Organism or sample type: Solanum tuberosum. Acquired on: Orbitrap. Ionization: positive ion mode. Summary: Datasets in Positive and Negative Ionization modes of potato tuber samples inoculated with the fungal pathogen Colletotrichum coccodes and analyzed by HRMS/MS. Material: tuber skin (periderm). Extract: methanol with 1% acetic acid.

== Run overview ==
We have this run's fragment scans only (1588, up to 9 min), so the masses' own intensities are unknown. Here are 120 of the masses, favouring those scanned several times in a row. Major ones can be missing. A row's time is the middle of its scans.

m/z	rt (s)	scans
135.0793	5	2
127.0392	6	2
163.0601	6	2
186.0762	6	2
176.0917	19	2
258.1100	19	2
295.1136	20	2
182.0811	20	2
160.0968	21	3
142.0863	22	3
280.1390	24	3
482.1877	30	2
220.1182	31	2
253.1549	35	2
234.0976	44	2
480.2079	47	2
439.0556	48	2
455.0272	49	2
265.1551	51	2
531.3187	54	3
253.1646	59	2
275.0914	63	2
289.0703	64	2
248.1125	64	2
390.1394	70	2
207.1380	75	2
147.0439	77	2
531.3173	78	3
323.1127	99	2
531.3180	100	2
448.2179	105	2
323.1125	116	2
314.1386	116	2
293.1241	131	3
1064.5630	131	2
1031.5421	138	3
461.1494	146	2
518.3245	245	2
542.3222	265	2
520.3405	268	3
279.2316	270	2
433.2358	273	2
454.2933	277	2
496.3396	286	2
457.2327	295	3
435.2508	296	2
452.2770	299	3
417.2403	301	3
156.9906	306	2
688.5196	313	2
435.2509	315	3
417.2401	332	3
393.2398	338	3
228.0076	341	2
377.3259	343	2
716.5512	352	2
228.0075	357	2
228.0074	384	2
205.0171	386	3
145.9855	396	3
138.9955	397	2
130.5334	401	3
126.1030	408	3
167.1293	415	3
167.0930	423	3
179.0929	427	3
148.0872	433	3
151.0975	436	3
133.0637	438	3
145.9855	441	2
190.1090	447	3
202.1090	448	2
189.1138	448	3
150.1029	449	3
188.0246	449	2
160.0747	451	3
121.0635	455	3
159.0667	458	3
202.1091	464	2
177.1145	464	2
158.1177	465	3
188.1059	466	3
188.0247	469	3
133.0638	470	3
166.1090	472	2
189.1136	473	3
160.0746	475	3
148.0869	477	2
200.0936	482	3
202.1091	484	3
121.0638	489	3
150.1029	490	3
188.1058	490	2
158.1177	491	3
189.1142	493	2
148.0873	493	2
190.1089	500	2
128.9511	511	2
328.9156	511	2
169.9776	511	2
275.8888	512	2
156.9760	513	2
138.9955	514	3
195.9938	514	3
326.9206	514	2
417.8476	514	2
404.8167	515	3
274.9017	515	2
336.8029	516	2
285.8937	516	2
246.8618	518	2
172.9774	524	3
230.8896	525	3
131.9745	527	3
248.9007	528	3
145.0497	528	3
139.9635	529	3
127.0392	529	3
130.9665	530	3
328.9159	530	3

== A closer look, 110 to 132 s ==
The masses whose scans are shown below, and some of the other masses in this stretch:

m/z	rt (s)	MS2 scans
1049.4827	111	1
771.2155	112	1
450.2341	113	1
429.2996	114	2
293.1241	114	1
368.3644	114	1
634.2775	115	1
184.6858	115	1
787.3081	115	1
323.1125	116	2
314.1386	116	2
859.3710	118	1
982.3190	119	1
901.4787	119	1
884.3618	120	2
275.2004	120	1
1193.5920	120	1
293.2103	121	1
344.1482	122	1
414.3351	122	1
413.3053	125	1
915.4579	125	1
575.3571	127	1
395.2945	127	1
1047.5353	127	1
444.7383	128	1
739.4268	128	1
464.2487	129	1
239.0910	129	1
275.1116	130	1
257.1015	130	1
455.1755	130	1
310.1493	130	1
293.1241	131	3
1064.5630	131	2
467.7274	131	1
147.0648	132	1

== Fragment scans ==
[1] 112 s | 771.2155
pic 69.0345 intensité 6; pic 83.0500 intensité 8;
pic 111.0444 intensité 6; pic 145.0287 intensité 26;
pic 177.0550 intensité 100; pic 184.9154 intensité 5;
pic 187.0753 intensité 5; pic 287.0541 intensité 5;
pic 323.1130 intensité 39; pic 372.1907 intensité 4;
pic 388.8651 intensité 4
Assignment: Ion formula C37H39O18+; adduct and structure open. Class: Flavonoids.
Peak formulas, by exact mass: 69.0345 C4H5O+; 83.0500 C5H7O+; 111.0444 C6H7O2+; 145.0287 C9H5O2+; 177.0550 C10H9O3+; 187.0753 C12H11O2+; 287.0541 C15H11O6+; 323.1130 C16H19O7+

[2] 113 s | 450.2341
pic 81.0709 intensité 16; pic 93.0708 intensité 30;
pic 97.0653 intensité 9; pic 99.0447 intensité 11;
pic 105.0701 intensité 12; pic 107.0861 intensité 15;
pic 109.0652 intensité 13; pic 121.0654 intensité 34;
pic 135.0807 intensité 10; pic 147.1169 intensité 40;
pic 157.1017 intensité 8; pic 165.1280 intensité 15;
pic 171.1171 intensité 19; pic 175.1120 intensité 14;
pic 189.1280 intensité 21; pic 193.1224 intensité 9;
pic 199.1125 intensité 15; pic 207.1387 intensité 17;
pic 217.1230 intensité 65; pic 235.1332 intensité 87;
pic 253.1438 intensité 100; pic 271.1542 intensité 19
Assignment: Level 3: related to the [M+NH4]+ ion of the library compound, CC(=CCC(COC1OC(CO)C(O)C(O)C1O)C(C)C(=O)O)CC1CC(C)C(=O)O1, with -CH2 (-14.0157 Da). Likely C20H32O10, observed as [M+NH4]+. The scaffold is a hypothesis.
Peak formulas, by exact mass: 81.0709 C6H9+; 93.0708 C7H9+; 97.0653 C6H9O+; 99.0447 C5H7O2+; 105.0701 C8H9+; 107.0861 C8H11+; 109.0652 C7H9O+; 121.0654 C8H9O+; 135.0807 C9H11O+; 147.1169 C11H15+; 157.1017 C12H13+; 171.1171 C13H15+; 175.1120 C12H15O+; 189.1280 C13H17O+; 193.1224 C12H17O2+; 199.1125 C14H15O+; 207.1387 C13H19O2+; 217.1230 C14H17O2+; 235.1332 C14H19O3+; 253.1438 C14H21O4+

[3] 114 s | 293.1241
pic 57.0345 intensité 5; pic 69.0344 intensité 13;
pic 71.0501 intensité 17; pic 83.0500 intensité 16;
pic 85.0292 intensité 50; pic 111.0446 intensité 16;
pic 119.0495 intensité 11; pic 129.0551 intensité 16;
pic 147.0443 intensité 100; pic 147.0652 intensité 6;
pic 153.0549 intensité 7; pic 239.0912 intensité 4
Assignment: Ion formula C12H21O8+; adduct and structure open.
Peak formulas, by exact mass: 57.0345 C3H5O+; 69.0344 C4H5O+; 71.0501 C4H7O+; 83.0500 C5H7O+; 85.0292 C4H5O2+; 111.0446 C6H7O2+; 119.0495 C8H7O+; 129.0551 C6H9O3+; 147.0443 C9H7O2+; 147.0652 C6H11O4+; 153.0549 C8H9O3+; 239.0912 C12H15O5+ (3 H2O lost)

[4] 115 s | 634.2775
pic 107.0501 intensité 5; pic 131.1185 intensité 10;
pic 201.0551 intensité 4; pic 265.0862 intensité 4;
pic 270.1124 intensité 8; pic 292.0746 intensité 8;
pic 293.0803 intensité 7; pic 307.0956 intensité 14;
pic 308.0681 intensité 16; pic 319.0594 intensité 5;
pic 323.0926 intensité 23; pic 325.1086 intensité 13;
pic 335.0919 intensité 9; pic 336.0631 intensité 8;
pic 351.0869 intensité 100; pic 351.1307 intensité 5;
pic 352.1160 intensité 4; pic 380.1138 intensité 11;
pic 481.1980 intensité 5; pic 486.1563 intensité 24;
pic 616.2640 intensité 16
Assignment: Likely formula C34H39N3O9 ([M+H]+, ion C34H40N3O9+).
Peak formulas, by exact mass: 107.0501 C7H7O+; 131.1185 C6H15N2O+; 201.0551 C12H9O3+; 265.0862 C17H13O3+; 270.1124 C16H16NO3+; 308.0681 C16H10N3O4+; 323.0926 C19H15O5+; 325.1086 C19H17O5+; 335.0919 C20H15O5+; 336.0631 C17H10N3O5+; 351.0869 C20H15O6+; 380.1138 C21H18NO6+; 481.1980 C26H29N2O7+; 486.1563 C28H24NO7+; 616.2640 C34H38N3O8+ (H2O lost)

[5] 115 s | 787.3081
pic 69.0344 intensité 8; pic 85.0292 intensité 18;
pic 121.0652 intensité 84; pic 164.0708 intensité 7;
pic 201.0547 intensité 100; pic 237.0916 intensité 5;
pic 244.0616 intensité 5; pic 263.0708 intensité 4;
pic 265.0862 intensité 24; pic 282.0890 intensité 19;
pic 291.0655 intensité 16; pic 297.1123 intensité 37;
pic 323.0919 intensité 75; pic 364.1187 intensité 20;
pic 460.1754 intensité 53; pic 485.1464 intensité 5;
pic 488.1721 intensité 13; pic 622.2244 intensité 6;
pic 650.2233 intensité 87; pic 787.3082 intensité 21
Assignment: Likely formula C42H46N2O13 ([M+H]+, ion C42H47N2O13+). Class: Lignan glycosides.
Peak formulas, by exact mass: 69.0344 C4H5O+; 85.0292 C4H5O2+; 121.0652 C8H9O+; 164.0708 C9H10NO2+; 201.0547 C12H9O3+; 237.0916 C16H13O2+; 244.0616 C13H10NO4+; 263.0708 C17H11O3+; 265.0862 C17H13O3+; 282.0890 C17H14O4+•; 291.0655 C18H11O4+; 297.1123 C18H17O4+; 323.0919 C19H15O5+; 364.1187 C21H18NO5+; 460.1754 C27H26NO6+; 485.1464 C25H25O10+; 488.1721 C28H26NO7+; 622.2244 C40H32NO6+; 650.2233 C34H36NO12+; 787.3082 precursor

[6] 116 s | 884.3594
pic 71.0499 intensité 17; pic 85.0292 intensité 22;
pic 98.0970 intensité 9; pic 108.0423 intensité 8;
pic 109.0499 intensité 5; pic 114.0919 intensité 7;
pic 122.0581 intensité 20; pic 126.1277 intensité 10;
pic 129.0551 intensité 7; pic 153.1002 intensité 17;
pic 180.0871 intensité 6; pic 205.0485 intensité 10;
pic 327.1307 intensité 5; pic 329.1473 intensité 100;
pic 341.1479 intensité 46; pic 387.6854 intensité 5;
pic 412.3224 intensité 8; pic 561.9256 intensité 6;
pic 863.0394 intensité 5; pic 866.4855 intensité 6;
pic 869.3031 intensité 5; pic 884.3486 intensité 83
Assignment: Small ions: 129.0551 C6H9O3+, 126.1277 C8H16N+, 114.0919 C6H12NO+, 98.0970 C6H12N+, 85.0292 C4H5O2+, 71.0499 C4H7O+.

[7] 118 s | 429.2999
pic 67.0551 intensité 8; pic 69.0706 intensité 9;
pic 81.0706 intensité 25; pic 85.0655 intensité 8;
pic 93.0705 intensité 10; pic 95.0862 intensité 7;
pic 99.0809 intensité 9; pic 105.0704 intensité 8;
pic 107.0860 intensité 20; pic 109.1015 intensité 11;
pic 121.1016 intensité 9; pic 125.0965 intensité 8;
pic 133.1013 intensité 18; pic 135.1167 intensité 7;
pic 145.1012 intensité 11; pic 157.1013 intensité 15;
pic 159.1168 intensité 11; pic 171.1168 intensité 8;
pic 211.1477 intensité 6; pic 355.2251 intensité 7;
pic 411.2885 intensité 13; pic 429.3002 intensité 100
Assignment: Ion formula C27H41O4+; adduct and structure open.
Peak formulas, by exact mass: 67.0551 C5H7+; 69.0706 C5H9+; 81.0706 C6H9+; 85.0655 C5H9O+; 93.0705 C7H9+; 95.0862 C7H11+; 99.0809 C6H11O+; 105.0704 C8H9+; 107.0860 C8H11+; 109.1015 C8H13+; 121.1016 C9H13+; 125.0965 C8H13O+; 133.1013 C10H13+; 135.1167 C10H15+; 145.1012 C11H13+; 157.1013 C12H13+; 159.1168 C12H15+; 171.1168 C13H15+; 211.1477 C16H19+; 411.2885 C27H39O3+ (H2O lost); 429.3002 precursor

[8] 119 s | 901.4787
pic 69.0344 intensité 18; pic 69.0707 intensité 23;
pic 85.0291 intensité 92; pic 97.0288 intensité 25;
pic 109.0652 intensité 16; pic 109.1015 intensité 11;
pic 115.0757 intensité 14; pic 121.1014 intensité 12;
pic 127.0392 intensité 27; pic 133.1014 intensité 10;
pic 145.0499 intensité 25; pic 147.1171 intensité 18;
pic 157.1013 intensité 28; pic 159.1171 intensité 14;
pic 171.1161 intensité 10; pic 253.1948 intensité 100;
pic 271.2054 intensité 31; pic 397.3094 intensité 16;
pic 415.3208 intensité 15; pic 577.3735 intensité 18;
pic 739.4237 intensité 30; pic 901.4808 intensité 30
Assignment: Ion formula C45H73O18+; adduct and structure open. Class: Steroids and steroid derivatives.
Peak formulas, by exact mass: 69.0344 C4H5O+; 69.0707 C5H9+; 85.0291 C4H5O2+; 97.0288 C5H5O2+; 109.0652 C7H9O+; 109.1015 C8H13+; 115.0757 C6H11O2+; 121.1014 C9H13+; 127.0392 C6H7O3+; 133.1014 C10H13+; 145.0499 C6H9O4+; 147.1171 C11H15+; 157.1013 C12H13+; 159.1171 C12H15+; 253.1948 C19H25+; 271.2054 C19H27O+; 397.3094 C27H41O2+; 415.3208 C27H43O3+; 577.3735 C33H53O8+; 901.4808 precursor

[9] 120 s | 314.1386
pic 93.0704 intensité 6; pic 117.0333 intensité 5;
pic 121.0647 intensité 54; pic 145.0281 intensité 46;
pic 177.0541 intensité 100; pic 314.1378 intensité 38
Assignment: C18H19NO4, seen as [M+H]+. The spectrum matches feruloyltyramine, COc1cc(C=CC(=O)NCCc2ccc(O)cc2)ccc1O (MSI level 2).
Peak formulas, by exact mass: 93.0704 C7H9+; 117.0333 C8H5O+; 121.0647 C8H9O+ (piece *CCc1ccc(O)cc1); 145.0281 C9H5O2+; 177.0541 C10H9O3+ feruloyl acylium; 314.1378 precursor

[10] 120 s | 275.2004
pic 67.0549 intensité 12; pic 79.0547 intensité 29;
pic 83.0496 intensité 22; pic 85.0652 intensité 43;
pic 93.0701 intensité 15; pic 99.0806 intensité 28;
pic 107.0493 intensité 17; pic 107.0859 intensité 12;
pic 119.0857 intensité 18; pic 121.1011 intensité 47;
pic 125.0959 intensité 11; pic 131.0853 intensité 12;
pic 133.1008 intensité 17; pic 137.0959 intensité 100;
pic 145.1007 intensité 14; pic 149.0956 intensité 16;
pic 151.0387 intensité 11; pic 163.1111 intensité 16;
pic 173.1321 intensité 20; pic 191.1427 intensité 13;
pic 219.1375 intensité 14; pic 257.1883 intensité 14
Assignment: Ion formula C18H27O2+; adduct and structure open.
Peak formulas, by exact mass: 67.0549 C5H7+; 79.0547 C6H7+; 83.0496 C5H7O+; 85.0652 C5H9O+; 93.0701 C7H9+; 99.0806 C6H11O+; 107.0493 C7H7O+; 107.0859 C8H11+; 119.0857 C9H11+; 121.1011 C9H13+; 125.0959 C8H13O+; 131.0853 C10H11+; 133.1008 C10H13+; 137.0959 C9H13O+; 145.1007 C11H13+; 149.0956 C10H13O+; 173.1321 C13H17+; 191.1427 C13H19O+ (C5H8O lost); 219.1375 C14H19O2+ (C4H8 lost)

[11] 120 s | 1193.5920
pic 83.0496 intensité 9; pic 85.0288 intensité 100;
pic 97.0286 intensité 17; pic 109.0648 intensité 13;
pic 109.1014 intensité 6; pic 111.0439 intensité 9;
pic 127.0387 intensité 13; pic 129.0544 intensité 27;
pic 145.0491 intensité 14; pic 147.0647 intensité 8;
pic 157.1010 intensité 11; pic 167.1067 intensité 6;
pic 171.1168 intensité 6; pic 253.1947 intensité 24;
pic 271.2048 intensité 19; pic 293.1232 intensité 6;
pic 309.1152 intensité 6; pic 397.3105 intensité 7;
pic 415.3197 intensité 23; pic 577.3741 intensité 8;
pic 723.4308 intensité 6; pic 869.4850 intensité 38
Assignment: Likely formula C57H94O27 ([M+H-H2O]+, ion C57H93O26+). Class: Steroids and steroid derivatives.
Chance of each structure for C57H94O27 [M+H-H2O]+: CC(CCC1(O)OC2CC3C4CC=C5CC(OC6OC(CO)C(OC7OC(CO)C(O)C(OC8OC(C)C(O)C(O)C8O)C7O)C(O)C6OC6OC(C)C(O)C(O)C6O)CCC5(C)C4CCC3(C)C2C1C)COC1OC(CO)C(O)C(O)C1O 6%; CC(CCC1(O)OC2CC3C4CC=C5CC(OC6OC(CO)C(OC7OC(C)C(O)C(O)C7OC7OC(CO)C(O)C(O)C7O)C(OC7OC(C)C(O)C(O)C7O)C6O)CCC5(C)C4CCC3(C)C2C1C)COC1OC(CO)C(O)C(O)C1O 4%; not listed 90%
Peak formulas, by exact mass: 83.0496 C5H7O+; 85.0288 C4H5O2+; 97.0286 C5H5O2+; 109.0648 C7H9O+; 109.1014 C8H13+; 111.0439 C6H7O2+; 127.0387 C6H7O3+; 129.0544 C6H9O3+; 145.0491 C6H9O4+; 147.0647 C6H11O4+; 157.1010 C12H13+; 167.1067 C10H15O2+; 171.1168 C13H15+; 253.1947 C19H25+; 271.2048 C19H27O+; 293.1232 C12H21O8+; 397.3105 C27H41O2+; 415.3197 C27H43O3+; 723.4308 C39H63O12+

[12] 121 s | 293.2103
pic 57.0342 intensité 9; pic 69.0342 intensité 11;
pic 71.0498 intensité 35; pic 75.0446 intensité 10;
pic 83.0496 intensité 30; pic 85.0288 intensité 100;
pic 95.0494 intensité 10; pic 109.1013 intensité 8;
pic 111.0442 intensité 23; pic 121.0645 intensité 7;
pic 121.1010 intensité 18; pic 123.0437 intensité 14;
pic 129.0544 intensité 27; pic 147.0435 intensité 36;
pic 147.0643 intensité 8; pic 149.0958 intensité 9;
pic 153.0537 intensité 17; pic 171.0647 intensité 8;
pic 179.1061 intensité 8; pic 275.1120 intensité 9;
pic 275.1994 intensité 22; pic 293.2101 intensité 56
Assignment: Ion formula C18H29O3+; adduct and structure open.
Peak formulas, by exact mass: 57.0342 C3H5O+; 69.0342 C4H5O+; 71.0498 C4H7O+; 75.0446 C3H7O2+; 83.0496 C5H7O+; 85.0288 C4H5O2+; 95.0494 C6H7O+; 109.1013 C8H13+; 111.0442 C6H7O2+; 121.0645 C8H9O+; 121.1010 C9H13+; 123.0437 C7H7O2+; 129.0544 C6H9O3+; 147.0435 C9H7O2+; 149.0958 C10H13O+; 179.1061 C11H15O2+; 293.2101 precursor

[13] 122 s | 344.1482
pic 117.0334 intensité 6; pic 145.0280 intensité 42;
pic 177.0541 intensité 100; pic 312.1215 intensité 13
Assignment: Ion formula C19H22NO5+; adduct and structure open.
Peak formulas, by exact mass: 117.0334 C8H5O+; 145.0280 C9H5O2+; 177.0541 C10H9O3+

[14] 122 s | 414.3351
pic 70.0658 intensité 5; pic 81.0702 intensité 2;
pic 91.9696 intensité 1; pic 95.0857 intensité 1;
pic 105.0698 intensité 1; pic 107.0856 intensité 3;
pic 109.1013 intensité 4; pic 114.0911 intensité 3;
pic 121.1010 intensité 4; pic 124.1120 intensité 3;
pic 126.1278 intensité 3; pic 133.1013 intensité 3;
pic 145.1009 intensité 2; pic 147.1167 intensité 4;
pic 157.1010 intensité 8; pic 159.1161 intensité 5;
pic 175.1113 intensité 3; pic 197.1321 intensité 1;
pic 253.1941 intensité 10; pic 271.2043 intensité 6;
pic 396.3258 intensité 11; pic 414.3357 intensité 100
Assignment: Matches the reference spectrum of Solasodine. Formula C27H43NO2, ion [M+H]+, structure CC1CCC2(NC1)OC1CC3C4CC=C5CC(O)CCC5(C)C4CCC3(C)C1C2C. (Steroids and steroid derivatives).
Peak formulas, by exact mass: 70.0658 C4H8N+; 81.0702 C6H9+; 95.0857 C7H11+; 105.0698 C8H9+; 107.0856 C8H11+; 109.1013 C8H13+; 114.0911 C6H12NO+; 121.1010 C9H13+; 124.1120 C8H14N+; 126.1278 C8H16N+; 133.1013 C10H13+; 145.1009 C11H13+; 147.1167 C11H15+; 157.1010 C12H13+; 175.1113 C12H15O+; 197.1321 C15H17+; 396.3258 C27H42NO+ (H2O lost); 414.3357 precursor

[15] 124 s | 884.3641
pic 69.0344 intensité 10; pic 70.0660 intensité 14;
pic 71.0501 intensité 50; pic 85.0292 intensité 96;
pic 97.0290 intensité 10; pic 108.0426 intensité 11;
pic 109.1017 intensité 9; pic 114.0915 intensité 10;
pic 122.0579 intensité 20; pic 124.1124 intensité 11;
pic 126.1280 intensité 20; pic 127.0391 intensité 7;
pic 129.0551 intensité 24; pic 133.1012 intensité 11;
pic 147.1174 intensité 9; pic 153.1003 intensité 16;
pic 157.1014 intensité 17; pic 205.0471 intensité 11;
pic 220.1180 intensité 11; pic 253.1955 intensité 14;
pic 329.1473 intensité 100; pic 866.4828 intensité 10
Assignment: Small ions: 157.1014 C12H13+, 147.1174 C11H15+, 133.1012 C10H13+, 129.0551 C6H9O3+, 126.1280 C8H16N+, 124.1124 C8H14N+, 109.1017 C8H13+, 97.0290 C5H5O2+, 85.0292 C4H5O2+, 71.0501 C4H7O+, 70.0660 C4H8N+, 69.0344 C4H5O+.

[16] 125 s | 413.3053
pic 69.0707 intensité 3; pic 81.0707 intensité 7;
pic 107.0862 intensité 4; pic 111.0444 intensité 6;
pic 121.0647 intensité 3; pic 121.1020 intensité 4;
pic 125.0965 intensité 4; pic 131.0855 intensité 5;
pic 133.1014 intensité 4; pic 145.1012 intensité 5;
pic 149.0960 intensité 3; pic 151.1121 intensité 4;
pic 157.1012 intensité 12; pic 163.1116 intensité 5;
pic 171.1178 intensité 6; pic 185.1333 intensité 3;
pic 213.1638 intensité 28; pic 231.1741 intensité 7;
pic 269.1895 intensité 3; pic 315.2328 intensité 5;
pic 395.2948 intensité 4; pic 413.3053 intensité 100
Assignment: Ion formula C27H41O3+; adduct and structure open.
Peak formulas, by exact mass: 69.0707 C5H9+; 81.0707 C6H9+; 107.0862 C8H11+; 111.0444 C6H7O2+; 121.0647 C8H9O+; 121.1020 C9H13+; 125.0965 C8H13O+; 131.0855 C10H11+; 133.1014 C10H13+; 145.1012 C11H13+; 149.0960 C10H13O+; 151.1121 C10H15O+; 157.1012 C12H13+; 163.1116 C11H15O+; 171.1178 C13H15+; 185.1333 C14H17+; 213.1638 C16H21+; 231.1741 C16H23O+; 269.1895 C19H25O+; 315.2328 C21H31O2+ (C6H10O lost); 395.2948 C27H39O2+ (H2O lost); 413.3053 precursor

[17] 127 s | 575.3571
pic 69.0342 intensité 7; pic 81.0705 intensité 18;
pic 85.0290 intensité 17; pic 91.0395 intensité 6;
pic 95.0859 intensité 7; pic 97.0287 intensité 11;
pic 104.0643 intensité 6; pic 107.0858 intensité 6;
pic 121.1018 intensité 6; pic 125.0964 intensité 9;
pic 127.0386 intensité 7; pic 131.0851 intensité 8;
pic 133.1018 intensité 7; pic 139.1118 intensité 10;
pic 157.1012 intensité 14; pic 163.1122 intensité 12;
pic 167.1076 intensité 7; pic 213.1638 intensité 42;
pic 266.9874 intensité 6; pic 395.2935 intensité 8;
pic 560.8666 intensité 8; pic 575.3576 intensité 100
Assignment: Ion formula C33H51O8+; adduct and structure open.
Chance of each structure: floribundasaponin A, CC1CCC2(OC1)OC1CC3C4CC=C5CC(OC6OC(CO)C(O)C(O)C6O)CCC5(C)C4CCC3(C)C1(O)C2C as [M+H-H2O]+ 7%; CC1=C(CCC(C)COC2OC(CO)C(O)C(O)C2O)OC2CC3C4CCC5=CC(=O)CCC5(C)C4CCC3(C)C12 as [M+H]+ 3%; CC1CCC2(OC1)OC1C=C3C4CC=C5CC(OC6OC(CO)C(O)C(O)C6O)CCC5(C)C4CCC3(C)C1C2C as [M+H]+ (in silico) 3%; not listed 87%
Peak formulas, by exact mass: 69.0342 C4H5O+; 81.0705 C6H9+; 85.0290 C4H5O2+; 91.0395 C3H7O3+; 95.0859 C7H11+; 97.0287 C5H5O2+; 107.0858 C8H11+; 121.1018 C9H13+; 125.0964 C8H13O+; 127.0386 C6H7O3+; 131.0851 C10H11+; 133.1018 C10H13+; 139.1118 C9H15O+; 157.1012 C12H13+; 163.1122 C11H15O+; 167.1076 C10H15O2+; 213.1638 C16H21+; 395.2935 C27H39O2+; 575.3576 precursor

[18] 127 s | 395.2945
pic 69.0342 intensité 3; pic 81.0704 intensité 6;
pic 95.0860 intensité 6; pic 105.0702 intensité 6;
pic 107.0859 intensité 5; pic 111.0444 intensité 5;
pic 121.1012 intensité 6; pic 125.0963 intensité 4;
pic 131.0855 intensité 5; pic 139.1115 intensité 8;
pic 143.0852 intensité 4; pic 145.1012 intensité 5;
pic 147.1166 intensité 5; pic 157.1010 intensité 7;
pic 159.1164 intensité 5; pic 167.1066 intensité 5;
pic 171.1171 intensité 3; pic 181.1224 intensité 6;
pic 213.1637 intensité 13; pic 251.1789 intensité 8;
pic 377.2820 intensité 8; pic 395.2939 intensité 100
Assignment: Ion formula C27H39O2+; adduct and structure open.
Peak formulas, by exact mass: 69.0342 C4H5O+; 81.0704 C6H9+; 95.0860 C7H11+; 105.0702 C8H9+; 107.0859 C8H11+; 111.0444 C6H7O2+; 121.1012 C9H13+; 125.0963 C8H13O+; 131.0855 C10H11+; 139.1115 C9H15O+; 143.0852 C11H11+; 145.1012 C11H13+; 147.1166 C11H15+; 157.1010 C12H13+; 159.1164 C12H15+; 167.1066 C10H15O2+; 171.1171 C13H15+; 181.1224 C11H17O2+; 213.1637 C16H21+; 251.1789 C19H23+; 395.2939 precursor

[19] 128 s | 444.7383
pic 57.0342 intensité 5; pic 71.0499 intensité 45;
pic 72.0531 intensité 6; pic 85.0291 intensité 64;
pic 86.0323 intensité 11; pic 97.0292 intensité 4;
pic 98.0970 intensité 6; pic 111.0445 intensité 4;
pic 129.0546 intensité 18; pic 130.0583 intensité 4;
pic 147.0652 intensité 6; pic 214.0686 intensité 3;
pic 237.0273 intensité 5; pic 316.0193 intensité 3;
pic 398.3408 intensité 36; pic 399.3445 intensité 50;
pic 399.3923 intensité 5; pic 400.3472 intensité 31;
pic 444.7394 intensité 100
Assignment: Small ions: 111.0445 C6H7O2+, 98.0970 C6H12N+, 97.0292 C5H5O2+, 85.0291 C4H5O2+, 71.0499 C4H7O+, 57.0342 C3H5O+.

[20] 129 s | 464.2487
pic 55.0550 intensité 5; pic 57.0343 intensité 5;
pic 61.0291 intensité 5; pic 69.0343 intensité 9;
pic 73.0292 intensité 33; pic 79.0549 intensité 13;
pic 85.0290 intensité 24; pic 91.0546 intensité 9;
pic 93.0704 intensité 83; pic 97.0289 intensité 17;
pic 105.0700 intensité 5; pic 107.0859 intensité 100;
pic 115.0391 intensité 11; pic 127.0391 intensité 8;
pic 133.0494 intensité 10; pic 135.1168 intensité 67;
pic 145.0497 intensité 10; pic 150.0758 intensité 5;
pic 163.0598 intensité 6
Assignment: [M+NH4]+ of C21H34O10; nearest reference CC1(C)C2CC=C(COC3OC(COC4OCC(O)(CO)C4O)C(O)C(O)C3O)C1C2, or a close isomer. Alternative with the same formula: [(1S,5R)-6,6-Dimethylbicyclo[3.1.1]hept-2-en-2-yl]methyl 6-O-alpha-L-arabinopyranosyl-beta-D-glucopyranoside (CC1(C)C2CC=C(COC3OC(COC4OCC(O)C(O)C4O)C(O)C(O)C3O)C1C2). Class: Lipids and lipid-like molecules > Prenol lipids.
Peak formulas, by exact mass: 57.0343 C3H5O+; 61.0291 C2H5O2+; 69.0343 C4H5O+; 73.0292 C3H5O2+; 79.0549 C6H7+; 85.0290 C4H5O2+; 91.0546 C7H7+; 93.0704 C7H9+; 97.0289 C5H5O2+; 105.0700 C8H9+; 107.0859 C8H11+; 115.0391 C5H7O3+; 127.0391 C6H7O3+; 133.0494 C5H9O4+; 135.1168 C10H15+; 145.0497 C6H9O4+; 150.0758 C5H12NO4+

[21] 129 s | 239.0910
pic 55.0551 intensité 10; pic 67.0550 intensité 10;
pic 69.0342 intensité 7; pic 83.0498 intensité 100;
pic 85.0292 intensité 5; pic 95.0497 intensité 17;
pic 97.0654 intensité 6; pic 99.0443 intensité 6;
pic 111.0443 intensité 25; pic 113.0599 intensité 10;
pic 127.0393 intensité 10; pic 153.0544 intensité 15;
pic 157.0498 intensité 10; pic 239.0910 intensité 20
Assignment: Ion formula C12H15O5+; adduct and structure open.
Peak formulas, by exact mass: 55.0551 C4H7+; 67.0550 C5H7+; 69.0342 C4H5O+; 83.0498 C5H7O+; 85.0292 C4H5O2+; 95.0497 C6H7O+; 97.0654 C6H9O+; 99.0443 C5H7O2+; 111.0443 C6H7O2+; 113.0599 C6H9O2+; 127.0393 C6H7O3+; 153.0544 C8H9O3+ (C4H6O2 lost); 157.0498 C7H9O4+ (C5H6O lost); 239.0910 precursor

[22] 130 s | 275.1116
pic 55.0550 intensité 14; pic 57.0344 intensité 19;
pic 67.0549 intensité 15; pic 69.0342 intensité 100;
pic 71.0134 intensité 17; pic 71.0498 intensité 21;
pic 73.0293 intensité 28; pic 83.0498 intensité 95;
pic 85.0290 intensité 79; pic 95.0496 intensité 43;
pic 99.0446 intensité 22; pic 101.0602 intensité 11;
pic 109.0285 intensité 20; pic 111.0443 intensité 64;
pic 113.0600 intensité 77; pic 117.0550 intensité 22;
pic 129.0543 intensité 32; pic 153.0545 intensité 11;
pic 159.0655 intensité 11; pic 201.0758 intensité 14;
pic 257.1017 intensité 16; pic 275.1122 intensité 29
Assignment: Tentative composition C12H19O7+.
Peak formulas, by exact mass: 55.0550 C4H7+; 57.0344 C3H5O+; 67.0549 C5H7+; 69.0342 C4H5O+; 71.0134 C3H3O2+; 71.0498 C4H7O+; 73.0293 C3H5O2+; 83.0498 C5H7O+; 85.0290 C4H5O2+; 95.0496 C6H7O+; 99.0446 C5H7O2+; 101.0602 C5H9O2+; 109.0285 C6H5O2+; 111.0443 C6H7O2+; 113.0600 C6H9O2+; 117.0550 C5H9O3+; 129.0543 C6H9O3+; 153.0545 C8H9O3+; 159.0655 C7H11O4+; 201.0758 C9H13O5+ (C3H6O2 lost); 257.1017 C12H17O6+ (H2O lost); 275.1122 precursor

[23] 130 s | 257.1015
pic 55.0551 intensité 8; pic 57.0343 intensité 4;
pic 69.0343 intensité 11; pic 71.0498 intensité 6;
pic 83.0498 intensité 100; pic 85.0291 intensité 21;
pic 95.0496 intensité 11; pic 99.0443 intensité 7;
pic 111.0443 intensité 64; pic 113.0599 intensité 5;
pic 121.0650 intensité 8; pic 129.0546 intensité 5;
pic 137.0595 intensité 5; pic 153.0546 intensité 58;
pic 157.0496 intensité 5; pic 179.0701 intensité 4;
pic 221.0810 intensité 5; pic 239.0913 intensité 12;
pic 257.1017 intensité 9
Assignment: Ion formula C12H17O6+; adduct and structure open. This ion alone may not settle the call.
Peak formulas, by exact mass: 55.0551 C4H7+; 57.0343 C3H5O+; 69.0343 C4H5O+; 71.0498 C4H7O+; 83.0498 C5H7O+; 85.0291 C4H5O2+; 95.0496 C6H7O+; 99.0443 C5H7O2+; 111.0443 C6H7O2+; 113.0599 C6H9O2+; 121.0650 C8H9O+; 129.0546 C6H9O3+; 137.0595 C8H9O2+; 153.0546 C8H9O3+; 157.0496 C7H9O4+; 179.0701 C10H11O3+ (C2H6O3 lost); 221.0810 C12H13O4+ (2 H2O lost); 239.0913 C12H15O5+ (H2O lost); 257.1017 precursor

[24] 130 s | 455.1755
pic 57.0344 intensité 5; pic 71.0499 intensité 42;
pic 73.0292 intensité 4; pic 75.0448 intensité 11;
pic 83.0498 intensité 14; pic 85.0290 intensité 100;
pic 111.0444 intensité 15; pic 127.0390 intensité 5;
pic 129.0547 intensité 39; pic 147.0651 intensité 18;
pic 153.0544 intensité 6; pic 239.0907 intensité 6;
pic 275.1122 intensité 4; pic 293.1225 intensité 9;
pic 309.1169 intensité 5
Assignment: Ion formula C18H31O13+; adduct and structure open. Class: Organooxygen compounds.
Peak formulas, by exact mass: 57.0344 C3H5O+; 71.0499 C4H7O+; 73.0292 C3H5O2+; 75.0448 C3H7O2+; 83.0498 C5H7O+; 85.0290 C4H5O2+; 111.0444 C6H7O2+; 127.0390 C6H7O3+; 129.0547 C6H9O3+; 147.0651 C6H11O4+; 153.0544 C8H9O3+; 239.0907 C12H15O5+; 275.1122 C12H19O7+; 293.1225 C12H21O8+

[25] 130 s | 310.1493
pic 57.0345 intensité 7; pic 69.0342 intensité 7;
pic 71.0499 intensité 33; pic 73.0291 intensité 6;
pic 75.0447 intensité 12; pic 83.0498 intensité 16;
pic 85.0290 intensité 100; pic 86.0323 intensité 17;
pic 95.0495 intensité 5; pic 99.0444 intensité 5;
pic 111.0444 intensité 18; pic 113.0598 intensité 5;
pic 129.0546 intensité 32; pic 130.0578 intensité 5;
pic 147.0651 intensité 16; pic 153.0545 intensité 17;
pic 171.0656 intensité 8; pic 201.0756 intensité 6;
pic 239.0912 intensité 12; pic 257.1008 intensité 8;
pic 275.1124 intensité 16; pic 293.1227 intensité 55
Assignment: Tentative composition C12H24NO8+. This ion alone may not settle the call.
Peak formulas, by exact mass: 57.0345 C3H5O+; 69.0342 C4H5O+; 71.0499 C4H7O+; 73.0291 C3H5O2+; 75.0447 C3H7O2+; 83.0498 C5H7O+; 85.0290 C4H5O2+; 95.0495 C6H7O+; 99.0444 C5H7O2+; 111.0444 C6H7O2+; 113.0598 C6H9O2+; 129.0546 C6H9O3+; 147.0651 C6H11O4+; 153.0545 C8H9O3+; 201.0756 C9H13O5+; 239.0912 C12H15O5+; 275.1124 C12H19O7+ (H2O + NH3 lost); 293.1227 C12H21O8+ (NH3 lost)

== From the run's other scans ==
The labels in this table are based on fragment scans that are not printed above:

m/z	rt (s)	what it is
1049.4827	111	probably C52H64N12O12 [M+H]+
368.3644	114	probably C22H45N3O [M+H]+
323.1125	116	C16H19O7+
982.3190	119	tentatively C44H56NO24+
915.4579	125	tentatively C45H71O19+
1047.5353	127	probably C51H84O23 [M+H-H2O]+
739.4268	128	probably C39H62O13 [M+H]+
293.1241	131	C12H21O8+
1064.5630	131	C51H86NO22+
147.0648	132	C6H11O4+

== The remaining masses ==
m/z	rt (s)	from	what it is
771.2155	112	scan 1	C37H39O18+
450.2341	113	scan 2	probably C20H32O10 [M+NH4]+
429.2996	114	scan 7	C27H41O4+
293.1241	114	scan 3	C12H21O8+
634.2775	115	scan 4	probably C34H39N3O9 [M+H]+
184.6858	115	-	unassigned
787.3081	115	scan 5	probably C42H46N2O13 [M+H]+
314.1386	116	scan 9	putatively feruloyltyramine, C18H19NO4 [M+H]+
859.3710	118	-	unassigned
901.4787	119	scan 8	C45H73O18+
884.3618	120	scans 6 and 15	unassigned
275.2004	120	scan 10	C18H27O2+
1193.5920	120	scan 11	probably C57H94O27 [M+H-H2O]+
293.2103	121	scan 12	C18H29O3+
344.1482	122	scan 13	C19H22NO5+
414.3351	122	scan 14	putatively Solasodine, C27H43NO2 [M+H]+
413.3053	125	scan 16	C27H41O3+
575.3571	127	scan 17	C33H51O8+
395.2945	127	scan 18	C27H39O2+
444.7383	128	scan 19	unassigned
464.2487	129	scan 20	tentatively CC1(C)C2CC=C(COC3OC(COC4OCC(O)(CO)C4O)C(O)C(O)C3O)C1C2 or an isomer, C21H34O10 [M+NH4]+
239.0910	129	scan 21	C12H15O5+
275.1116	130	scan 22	tentatively C12H19O7+
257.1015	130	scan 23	probably C12H17O6+
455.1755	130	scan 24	C18H31O13+
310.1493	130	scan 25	tentatively C12H24NO8+
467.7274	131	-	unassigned